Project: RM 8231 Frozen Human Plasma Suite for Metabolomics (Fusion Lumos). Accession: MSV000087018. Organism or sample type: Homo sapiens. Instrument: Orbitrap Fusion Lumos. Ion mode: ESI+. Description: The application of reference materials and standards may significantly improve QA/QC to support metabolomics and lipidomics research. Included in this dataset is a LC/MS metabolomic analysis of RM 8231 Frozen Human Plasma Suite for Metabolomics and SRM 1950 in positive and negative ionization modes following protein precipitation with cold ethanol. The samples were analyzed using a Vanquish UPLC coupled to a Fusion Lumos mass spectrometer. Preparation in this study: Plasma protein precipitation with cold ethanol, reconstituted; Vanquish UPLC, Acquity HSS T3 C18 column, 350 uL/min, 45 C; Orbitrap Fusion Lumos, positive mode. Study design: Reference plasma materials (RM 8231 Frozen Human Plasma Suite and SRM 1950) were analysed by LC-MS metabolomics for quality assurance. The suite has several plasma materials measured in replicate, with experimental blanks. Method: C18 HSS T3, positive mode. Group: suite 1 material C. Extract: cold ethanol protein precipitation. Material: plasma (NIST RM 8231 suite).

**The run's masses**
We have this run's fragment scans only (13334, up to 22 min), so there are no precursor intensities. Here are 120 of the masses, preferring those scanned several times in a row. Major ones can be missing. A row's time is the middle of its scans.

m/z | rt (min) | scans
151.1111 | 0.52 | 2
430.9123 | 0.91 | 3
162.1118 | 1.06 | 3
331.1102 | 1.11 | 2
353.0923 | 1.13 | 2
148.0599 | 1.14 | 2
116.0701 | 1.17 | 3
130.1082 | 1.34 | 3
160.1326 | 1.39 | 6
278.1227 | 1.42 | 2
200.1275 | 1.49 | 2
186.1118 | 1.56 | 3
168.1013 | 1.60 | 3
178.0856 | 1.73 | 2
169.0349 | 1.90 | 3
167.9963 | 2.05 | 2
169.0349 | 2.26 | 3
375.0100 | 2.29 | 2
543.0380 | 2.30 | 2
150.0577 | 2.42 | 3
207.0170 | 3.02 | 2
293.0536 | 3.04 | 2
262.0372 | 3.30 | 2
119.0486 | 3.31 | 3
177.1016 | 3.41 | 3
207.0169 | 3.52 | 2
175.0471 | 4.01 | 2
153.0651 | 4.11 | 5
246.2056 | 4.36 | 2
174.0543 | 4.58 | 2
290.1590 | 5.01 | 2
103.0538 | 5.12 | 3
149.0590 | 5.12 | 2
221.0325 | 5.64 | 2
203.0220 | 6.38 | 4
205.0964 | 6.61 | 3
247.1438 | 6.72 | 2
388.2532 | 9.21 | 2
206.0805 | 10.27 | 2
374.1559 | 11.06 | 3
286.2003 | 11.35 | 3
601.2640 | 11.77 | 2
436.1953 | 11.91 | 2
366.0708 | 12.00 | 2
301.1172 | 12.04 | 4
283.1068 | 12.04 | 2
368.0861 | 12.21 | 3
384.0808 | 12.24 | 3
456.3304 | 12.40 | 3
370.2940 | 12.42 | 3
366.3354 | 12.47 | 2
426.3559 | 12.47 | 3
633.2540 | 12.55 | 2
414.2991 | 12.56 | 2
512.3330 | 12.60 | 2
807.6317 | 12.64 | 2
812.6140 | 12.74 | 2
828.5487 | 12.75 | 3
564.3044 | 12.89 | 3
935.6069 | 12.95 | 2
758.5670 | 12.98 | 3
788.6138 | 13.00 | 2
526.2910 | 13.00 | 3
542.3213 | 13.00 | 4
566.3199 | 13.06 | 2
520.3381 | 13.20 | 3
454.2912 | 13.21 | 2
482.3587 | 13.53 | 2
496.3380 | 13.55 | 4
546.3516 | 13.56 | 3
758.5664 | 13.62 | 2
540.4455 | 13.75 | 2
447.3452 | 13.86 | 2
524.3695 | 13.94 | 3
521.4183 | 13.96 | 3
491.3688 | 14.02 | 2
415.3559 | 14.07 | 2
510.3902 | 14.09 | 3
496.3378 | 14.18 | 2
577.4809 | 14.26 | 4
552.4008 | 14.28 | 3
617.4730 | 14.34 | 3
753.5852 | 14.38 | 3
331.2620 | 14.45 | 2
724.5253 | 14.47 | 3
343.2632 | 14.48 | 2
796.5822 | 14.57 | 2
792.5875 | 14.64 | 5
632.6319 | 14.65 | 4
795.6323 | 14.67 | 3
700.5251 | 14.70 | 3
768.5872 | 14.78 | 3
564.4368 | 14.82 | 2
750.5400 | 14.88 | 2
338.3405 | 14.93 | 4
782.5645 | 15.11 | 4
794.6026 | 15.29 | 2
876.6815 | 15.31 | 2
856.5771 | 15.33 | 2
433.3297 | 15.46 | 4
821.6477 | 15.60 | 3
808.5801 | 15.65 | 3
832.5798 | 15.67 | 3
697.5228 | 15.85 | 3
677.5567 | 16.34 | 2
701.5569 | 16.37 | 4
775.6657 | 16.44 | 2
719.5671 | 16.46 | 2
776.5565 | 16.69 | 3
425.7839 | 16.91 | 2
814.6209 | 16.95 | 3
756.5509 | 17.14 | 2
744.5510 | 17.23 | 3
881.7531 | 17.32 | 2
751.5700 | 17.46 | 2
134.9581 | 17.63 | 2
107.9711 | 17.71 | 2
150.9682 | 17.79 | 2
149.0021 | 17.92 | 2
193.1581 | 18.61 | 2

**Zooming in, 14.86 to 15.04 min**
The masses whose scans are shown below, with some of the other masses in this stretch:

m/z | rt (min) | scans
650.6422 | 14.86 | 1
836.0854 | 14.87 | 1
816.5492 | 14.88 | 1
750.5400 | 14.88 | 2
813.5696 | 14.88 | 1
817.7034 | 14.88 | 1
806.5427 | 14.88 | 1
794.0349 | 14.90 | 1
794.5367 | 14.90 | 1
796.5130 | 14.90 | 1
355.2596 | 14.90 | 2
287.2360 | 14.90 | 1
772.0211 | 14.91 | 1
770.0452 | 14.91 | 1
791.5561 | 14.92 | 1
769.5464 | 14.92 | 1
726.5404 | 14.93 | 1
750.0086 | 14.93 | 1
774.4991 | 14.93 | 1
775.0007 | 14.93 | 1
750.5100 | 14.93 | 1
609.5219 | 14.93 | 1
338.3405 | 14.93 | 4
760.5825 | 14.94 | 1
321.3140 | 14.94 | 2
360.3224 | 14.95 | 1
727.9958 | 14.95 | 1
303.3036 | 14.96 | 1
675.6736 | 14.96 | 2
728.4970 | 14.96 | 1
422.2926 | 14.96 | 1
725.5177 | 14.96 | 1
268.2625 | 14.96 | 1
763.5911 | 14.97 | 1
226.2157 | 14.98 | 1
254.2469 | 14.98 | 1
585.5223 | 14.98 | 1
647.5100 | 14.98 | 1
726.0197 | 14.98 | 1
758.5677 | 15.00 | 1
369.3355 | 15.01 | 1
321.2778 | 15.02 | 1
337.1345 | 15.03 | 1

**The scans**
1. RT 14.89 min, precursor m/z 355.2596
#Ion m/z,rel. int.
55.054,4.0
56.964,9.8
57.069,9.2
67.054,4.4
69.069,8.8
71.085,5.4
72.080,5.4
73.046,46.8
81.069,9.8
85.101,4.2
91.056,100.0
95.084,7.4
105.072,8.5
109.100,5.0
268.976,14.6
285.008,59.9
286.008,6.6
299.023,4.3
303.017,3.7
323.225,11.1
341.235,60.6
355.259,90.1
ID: Ion formula C22H36NaO2+; adduct and structure open. This ion alone may not settle the call. Some main peaks are unassigned, so the spectrum may be mixed.

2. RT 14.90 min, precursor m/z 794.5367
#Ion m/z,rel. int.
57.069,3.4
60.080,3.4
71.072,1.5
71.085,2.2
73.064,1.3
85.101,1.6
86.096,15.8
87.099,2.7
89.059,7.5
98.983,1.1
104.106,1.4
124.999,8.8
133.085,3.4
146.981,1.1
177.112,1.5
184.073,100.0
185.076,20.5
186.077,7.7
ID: Small ions: 89.059 C4H9O2+, 86.096 C5H12N+. No confident formula. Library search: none.

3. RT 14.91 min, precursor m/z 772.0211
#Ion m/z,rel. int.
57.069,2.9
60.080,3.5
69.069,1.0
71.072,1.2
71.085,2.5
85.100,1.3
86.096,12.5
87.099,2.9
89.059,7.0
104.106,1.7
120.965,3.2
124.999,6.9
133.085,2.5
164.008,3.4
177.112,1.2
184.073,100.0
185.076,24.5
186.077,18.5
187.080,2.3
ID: Small ions: 89.059 C4H9O2+, 86.096 C5H12N+. No confident formula. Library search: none.

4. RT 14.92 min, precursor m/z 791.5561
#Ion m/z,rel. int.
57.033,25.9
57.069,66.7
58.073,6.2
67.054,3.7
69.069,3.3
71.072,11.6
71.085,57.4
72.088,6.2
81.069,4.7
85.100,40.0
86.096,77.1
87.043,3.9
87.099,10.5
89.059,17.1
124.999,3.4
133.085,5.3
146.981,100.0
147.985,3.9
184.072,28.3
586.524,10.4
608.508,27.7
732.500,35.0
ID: Small ions: 133.085 C6H13O3+, 89.059 C4H9O2+, 86.096 C5H12N+, 85.100 C6H13+, 71.085 C5H11+, 57.069 C4H9+, 57.033 C3H5O+. Often a marker: 89.059 (polyethylene glycol unit); isomers are possible. No confident formula. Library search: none.

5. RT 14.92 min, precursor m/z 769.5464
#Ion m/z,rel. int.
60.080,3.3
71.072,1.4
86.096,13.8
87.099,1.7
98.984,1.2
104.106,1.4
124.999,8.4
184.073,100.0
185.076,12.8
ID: C42H78N2O8P+; most likely C42H74NO8P as [M+NH4]+. No structure assigned.
Annotated peaks:
86.096: C5H12N+
124.999: C2H6O4P+
184.073: C5H15NO4P+

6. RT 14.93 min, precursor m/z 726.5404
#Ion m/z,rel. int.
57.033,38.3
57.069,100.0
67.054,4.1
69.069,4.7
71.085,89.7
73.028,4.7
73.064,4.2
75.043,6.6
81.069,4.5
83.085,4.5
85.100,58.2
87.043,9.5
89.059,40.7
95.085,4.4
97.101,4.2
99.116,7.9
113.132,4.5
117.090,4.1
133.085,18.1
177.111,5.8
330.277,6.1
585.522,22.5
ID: Best ion formula, uncertain: C41H77NO7P+.
Annotated peaks:
57.033: C3H5O+
57.069: C4H9+
67.054: C5H7+
69.069: C5H9+
71.085: C5H11+
73.028: C3H5O2+
73.064: C4H9O+
75.043: C3H7O2+
81.069: C6H9+
83.085: C6H11+
85.100: C6H13+
87.043: C4H7O2+
95.085: C7H11+
97.101: C7H13+
99.116: C7H15+
113.132: C8H17+
117.090: C6H13O2+
330.277: C22H36NO+
585.522: C39H69O3+

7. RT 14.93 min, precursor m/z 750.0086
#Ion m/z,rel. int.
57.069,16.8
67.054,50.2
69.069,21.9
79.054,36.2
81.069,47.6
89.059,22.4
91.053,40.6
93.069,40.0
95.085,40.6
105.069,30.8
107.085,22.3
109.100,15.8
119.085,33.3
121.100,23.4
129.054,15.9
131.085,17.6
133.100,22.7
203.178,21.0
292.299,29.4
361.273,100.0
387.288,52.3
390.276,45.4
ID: Small ions: 133.100 C10H13+, 131.085 C10H11+, 129.054 C6H9O3+, 121.100 C9H13+, 119.085 C9H11+, 109.100 C8H13+, 107.085 C8H11+, 105.069 C8H9+, 95.085 C7H11+, 93.069 C7H9+, 91.053 C7H7+, 89.059 C4H9O2+, 81.069 C6H9+, 79.054 C6H7+, 69.069 C5H9+, 67.054 C5H7+, 57.069 C4H9+. Often a marker: 91.053 (benzyl or tropylium), 89.059 (polyethylene glycol unit); isomers are possible. No confident formula. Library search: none.

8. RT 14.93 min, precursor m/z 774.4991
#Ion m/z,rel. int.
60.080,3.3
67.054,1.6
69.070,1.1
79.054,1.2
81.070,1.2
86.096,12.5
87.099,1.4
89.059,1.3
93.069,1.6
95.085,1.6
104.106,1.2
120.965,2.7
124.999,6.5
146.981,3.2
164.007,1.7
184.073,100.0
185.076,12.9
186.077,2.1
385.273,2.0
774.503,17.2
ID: Elutes with scan 5, and together they fit one molecule, C42H74NO8P, as [M+NH4]+ there and [M+Na]+ here. So this ion is probably C42H74NNaO8P+.
Annotated peaks:
86.096: C5H12N+
774.503: C42H74NNaO8P+ (precursor)

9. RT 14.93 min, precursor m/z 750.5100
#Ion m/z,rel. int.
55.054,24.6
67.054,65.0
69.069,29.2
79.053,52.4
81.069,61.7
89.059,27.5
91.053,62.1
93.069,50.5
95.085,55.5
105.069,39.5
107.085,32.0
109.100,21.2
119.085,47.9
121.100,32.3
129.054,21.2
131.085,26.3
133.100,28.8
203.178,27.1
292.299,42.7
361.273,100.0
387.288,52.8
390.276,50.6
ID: Small ions: 133.100 C10H13+, 131.085 C10H11+, 129.054 C6H9O3+, 121.100 C9H13+, 119.085 C9H11+, 109.100 C8H13+, 107.085 C8H11+, 105.069 C8H9+, 95.085 C7H11+, 93.069 C7H9+, 91.053 C7H7+, 89.059 C4H9O2+, 81.069 C6H9+, 79.053 C6H7+, 69.069 C5H9+, 67.054 C5H7+, 55.054 C4H7+. Often a marker: 91.053 (benzyl or tropylium), 89.059 (polyethylene glycol unit); isomers are possible. Candidate ion formulas, none certain: C40H73NNaO10+ 0.12. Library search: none.

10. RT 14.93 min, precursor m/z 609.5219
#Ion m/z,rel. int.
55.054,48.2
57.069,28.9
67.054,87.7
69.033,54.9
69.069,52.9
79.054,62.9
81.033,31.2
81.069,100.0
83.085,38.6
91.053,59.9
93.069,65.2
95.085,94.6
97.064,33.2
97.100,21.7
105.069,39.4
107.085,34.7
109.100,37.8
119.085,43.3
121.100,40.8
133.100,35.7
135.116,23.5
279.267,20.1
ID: Formula C41H68O3 ([M+H]+), rings plus double bonds: 8. No structure assigned.
Annotated peaks:
55.054: C4H7+
57.069: C4H9+
67.054: C5H7+
69.033: C4H5O+
69.069: C5H9+
79.054: C6H7+
81.033: C5H5O+
81.069: C6H9+
83.085: C6H11+
91.053: C7H7+
93.069: C7H9+
95.085: C7H11+
97.064: C6H9O+
97.100: C7H13+
105.069: C8H9+
107.085: C8H11+
109.100: C8H13+
119.085: C9H11+
121.100: C9H13+
133.100: C10H13+
135.116: C10H15+
279.267: C19H35O+

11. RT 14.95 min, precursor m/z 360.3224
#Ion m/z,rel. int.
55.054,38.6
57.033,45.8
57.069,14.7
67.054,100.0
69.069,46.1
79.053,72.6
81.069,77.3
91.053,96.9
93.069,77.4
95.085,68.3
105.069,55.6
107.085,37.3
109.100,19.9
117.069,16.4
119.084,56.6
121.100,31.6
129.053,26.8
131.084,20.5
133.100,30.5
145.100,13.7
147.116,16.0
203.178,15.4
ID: Ion formula C22H43NNaO+; adduct and structure open. This ion alone may not settle the call.
Annotated peaks:
55.054: C4H7+
57.033: C3H5O+
57.069: C4H9+
67.054: C5H7+
69.069: C5H9+
79.053: C6H7+
81.069: C6H9+
91.053: C7H7+
93.069: C7H9+
95.085: C7H11+
105.069: C8H9+
107.085: C8H11+
109.100: C8H13+
119.084: C9H11+
121.100: C9H13+
133.100: C10H13+
147.116: C11H15+

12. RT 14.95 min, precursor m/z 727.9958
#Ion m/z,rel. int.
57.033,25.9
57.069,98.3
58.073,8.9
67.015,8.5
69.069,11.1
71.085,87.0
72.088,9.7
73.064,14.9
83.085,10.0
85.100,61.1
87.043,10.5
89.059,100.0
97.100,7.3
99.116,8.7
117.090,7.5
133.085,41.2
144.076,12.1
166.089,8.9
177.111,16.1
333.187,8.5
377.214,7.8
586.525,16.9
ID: Small ions: 144.076 C5H10N3O2+, 133.085 C6H13O3+, 117.090 C6H13O2+, 99.116 C7H15+, 97.100 C7H13+, 89.059 C4H9O2+, 87.043 C4H7O2+, 85.100 C6H13+, 83.085 C6H11+, 73.064 C4H9O+, 71.085 C5H11+, 69.069 C5H9+, 57.069 C4H9+, 57.033 C3H5O+. Often a marker: 133.085 (polyethylene glycol unit), 89.059 (polyethylene glycol unit); isomers are possible. No confident formula. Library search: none.

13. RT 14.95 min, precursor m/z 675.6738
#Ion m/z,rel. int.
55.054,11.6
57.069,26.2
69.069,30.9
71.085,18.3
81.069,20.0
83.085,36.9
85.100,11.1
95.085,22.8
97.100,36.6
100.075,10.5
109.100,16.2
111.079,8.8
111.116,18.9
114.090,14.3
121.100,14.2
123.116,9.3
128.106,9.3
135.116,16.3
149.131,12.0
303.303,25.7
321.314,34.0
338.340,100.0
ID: Ion formula C44H87N2O2+; adduct and structure open.
Annotated peaks:
55.054: C4H7+
57.069: C4H9+
69.069: C5H9+
71.085: C5H11+
81.069: C6H9+
83.085: C6H11+
85.100: C6H13+
95.085: C7H11+
97.100: C7H13+
100.075: C5H10NO+
109.100: C8H13+
111.079: C7H11O+
111.116: C8H15+
114.090: C6H12NO+
121.100: C9H13+
123.116: C9H15+
128.106: C7H14NO+
135.116: C10H15+
149.131: C11H17+
303.303: C22H39+
321.314: C22H41O+
338.340: C22H44NO+

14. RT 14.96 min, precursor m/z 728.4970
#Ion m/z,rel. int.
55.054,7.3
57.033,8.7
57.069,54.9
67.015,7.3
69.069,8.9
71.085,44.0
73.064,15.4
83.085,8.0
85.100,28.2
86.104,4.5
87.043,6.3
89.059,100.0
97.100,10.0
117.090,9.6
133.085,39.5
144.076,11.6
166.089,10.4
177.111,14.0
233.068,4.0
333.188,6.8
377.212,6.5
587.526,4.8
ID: Small ions: 144.076 C5H10N3O2+, 133.085 C6H13O3+, 117.090 C6H13O2+, 97.100 C7H13+, 89.059 C4H9O2+, 87.043 C4H7O2+, 85.100 C6H13+, 83.085 C6H11+, 73.064 C4H9O+, 71.085 C5H11+, 69.069 C5H9+, 57.069 C4H9+, 57.033 C3H5O+, 55.054 C4H7+. Often a marker: 133.085 (polyethylene glycol unit), 89.059 (polyethylene glycol unit); isomers are possible. No confident formula. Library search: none.

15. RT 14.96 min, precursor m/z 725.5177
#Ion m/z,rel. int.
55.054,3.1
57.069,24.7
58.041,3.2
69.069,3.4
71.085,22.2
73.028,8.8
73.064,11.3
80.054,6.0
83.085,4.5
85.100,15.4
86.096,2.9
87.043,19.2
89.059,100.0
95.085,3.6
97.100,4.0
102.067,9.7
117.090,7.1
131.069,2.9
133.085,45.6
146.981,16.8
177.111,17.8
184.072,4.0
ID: Candidate ion formulas, none certain: C41H73O10+ 0.82. If right, neutral C41H72O10, [M+H]+. Under C41H73O10+: peaks explained: 117.090 C6H13O2+, 97.100 C7H13+, 87.043 C4H7O2+, 85.100 C6H13+, 83.085 C6H11+, 73.064 C4H9O+, 73.028 C3H5O2+, 71.085 C5H11+, 57.069 C4H9+. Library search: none.

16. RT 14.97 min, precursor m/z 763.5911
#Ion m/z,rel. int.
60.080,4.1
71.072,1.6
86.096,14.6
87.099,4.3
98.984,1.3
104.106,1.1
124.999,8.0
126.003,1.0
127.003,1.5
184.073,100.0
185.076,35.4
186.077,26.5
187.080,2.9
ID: Best ion formula, uncertain: C41H84N2O8P+.
Annotated peaks:
60.080: C3H10N+
86.096: C5H12N+
124.999: C2H6O4P+
184.073: C5H15NO4P+

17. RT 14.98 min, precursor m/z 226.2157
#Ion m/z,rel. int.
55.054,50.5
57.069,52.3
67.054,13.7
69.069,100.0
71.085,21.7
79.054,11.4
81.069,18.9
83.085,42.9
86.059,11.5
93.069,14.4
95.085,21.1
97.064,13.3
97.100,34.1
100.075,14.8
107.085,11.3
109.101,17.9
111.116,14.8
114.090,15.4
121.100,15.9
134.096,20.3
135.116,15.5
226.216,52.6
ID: Ion formula C14H28NO+; adduct and structure open. Class: Fatty Acyls.
Annotated peaks:
55.054: C4H7+
57.069: C4H9+
67.054: C5H7+
69.069: C5H9+
71.085: C5H11+
79.054: C6H7+
81.069: C6H9+
83.085: C6H11+
86.059: C4H8NO+
93.069: C7H9+
95.085: C7H11+
97.064: C6H9O+
97.100: C7H13+
100.075: C5H10NO+
107.085: C8H11+
109.101: C8H13+
111.116: C8H15+
114.090: C6H12NO+
121.100: C9H13+
226.216: C14H28NO+ (precursor)

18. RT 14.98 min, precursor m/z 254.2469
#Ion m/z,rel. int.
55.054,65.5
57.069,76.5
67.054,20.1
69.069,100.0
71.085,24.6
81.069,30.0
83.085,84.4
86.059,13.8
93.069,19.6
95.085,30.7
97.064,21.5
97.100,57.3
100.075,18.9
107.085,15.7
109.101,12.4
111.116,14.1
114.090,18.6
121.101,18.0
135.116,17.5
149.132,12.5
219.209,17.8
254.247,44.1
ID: Tentatively the lipid FA 16:1 amide (C16H31NO, [M+H]+).
Annotated peaks:
55.054: C4H7+
57.069: C4H9+
67.054: C5H7+
69.069: C5H9+
71.085: C5H11+
81.069: C6H9+
83.085: C6H11+
86.059: C4H8NO+
93.069: C7H9+
95.085: C7H11+
97.064: C6H9O+
97.100: C7H13+
100.075: C5H10NO+
107.085: C8H11+
109.101: C8H13+
111.116: C8H15+
114.090: C6H12NO+
121.101: C9H13+
135.116: C10H15+
219.209: C16H27+ (H2O + NH3 lost)
254.247: C16H32NO+ (precursor)

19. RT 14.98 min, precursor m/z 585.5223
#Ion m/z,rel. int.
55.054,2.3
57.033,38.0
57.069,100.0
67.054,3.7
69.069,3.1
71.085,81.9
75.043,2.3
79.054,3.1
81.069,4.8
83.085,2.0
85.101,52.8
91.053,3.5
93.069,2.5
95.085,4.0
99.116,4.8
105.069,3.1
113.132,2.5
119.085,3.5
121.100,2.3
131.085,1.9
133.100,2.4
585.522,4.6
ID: Ion formula C39H69O3+; adduct and structure open. This ion alone may not settle the call.
Annotated peaks:
57.033: C3H5O+
57.069: C4H9+
71.085: C5H11+
81.069: C6H9+
85.101: C6H13+
99.116: C7H15+
585.522: C39H69O3+ (precursor)

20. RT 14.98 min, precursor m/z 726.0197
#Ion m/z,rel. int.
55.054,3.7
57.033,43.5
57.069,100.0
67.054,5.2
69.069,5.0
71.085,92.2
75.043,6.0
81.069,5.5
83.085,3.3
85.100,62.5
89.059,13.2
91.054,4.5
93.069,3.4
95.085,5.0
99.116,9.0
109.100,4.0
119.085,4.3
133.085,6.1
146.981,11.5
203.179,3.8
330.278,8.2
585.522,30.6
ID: Small ions: 133.085 C6H13O3+, 99.116 C7H15+, 95.085 C7H11+, 89.059 C4H9O2+, 85.100 C6H13+, 81.069 C6H9+, 75.043 C3H7O2+, 71.085 C5H11+, 69.069 C5H9+, 67.054 C5H7+, 57.069 C4H9+, 57.033 C3H5O+. No confident formula. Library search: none.

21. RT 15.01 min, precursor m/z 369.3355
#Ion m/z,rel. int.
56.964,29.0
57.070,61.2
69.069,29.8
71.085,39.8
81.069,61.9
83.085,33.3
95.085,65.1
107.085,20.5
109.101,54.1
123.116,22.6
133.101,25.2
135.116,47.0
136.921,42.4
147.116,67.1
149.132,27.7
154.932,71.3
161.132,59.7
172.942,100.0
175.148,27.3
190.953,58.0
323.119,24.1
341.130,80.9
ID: Ion formula C23H45O3+; adduct and structure open. A better scan would help confirm this.
Annotated peaks:
57.070: C4H9+
69.069: C5H9+
71.085: C5H11+
81.069: C6H9+
83.085: C6H11+
95.085: C7H11+
107.085: C8H11+
109.101: C8H13+
123.116: C9H15+
133.101: C10H13+
135.116: C10H15+
147.116: C11H15+
149.132: C11H17+
161.132: C12H17+
175.148: C13H19+

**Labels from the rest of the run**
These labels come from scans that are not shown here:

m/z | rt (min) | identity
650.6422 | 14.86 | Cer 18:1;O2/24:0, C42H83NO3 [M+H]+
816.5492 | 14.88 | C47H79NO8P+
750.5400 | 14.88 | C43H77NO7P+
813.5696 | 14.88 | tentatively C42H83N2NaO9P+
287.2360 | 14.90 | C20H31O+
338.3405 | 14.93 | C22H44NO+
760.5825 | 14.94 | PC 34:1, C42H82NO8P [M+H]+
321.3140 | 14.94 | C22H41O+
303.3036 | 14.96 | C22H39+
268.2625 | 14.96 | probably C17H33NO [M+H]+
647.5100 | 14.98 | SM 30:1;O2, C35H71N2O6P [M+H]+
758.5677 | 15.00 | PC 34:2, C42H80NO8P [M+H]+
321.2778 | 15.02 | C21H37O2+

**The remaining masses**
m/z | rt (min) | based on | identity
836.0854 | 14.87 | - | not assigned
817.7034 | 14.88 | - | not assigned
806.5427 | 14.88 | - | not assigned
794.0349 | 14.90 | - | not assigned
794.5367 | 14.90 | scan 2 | not assigned
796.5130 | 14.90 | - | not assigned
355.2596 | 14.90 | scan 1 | probably C22H36NaO2+ (the spectrum may be mixed)
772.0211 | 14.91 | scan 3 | not assigned
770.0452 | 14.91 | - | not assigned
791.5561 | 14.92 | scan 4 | not assigned
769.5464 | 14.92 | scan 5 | probably C42H74NO8P [M+NH4]+
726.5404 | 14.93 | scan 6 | tentatively C41H77NO7P+
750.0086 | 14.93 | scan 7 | not assigned
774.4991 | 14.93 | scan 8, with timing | probably [M+Na]+ of the molecule that gives 769.5464 (C42H74NO8P)
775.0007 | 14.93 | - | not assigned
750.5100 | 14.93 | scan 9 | not assigned
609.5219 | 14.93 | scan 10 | probably C41H68O3 [M+H]+
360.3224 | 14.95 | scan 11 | probably C22H43NNaO+
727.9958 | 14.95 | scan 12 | not assigned
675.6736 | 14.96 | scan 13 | C44H87N2O2+
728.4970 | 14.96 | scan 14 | not assigned
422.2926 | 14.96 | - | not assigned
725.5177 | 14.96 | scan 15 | not assigned
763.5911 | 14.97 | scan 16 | tentatively C41H84N2O8P+
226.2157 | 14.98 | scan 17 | C14H28NO+
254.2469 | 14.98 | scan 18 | tentatively FA 16:1 amide, C16H31NO [M+H]+, usually a lab contaminant
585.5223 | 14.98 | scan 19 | probably C39H69O3+
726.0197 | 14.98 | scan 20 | not assigned
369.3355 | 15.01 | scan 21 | probably C23H45O3+
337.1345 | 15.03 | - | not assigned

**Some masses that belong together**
- At 14.92 min, 2 masses probably come from one molecule, C42H74NO8P: 769.5464 [M+NH4]+ and 774.4991 [M+Na]+.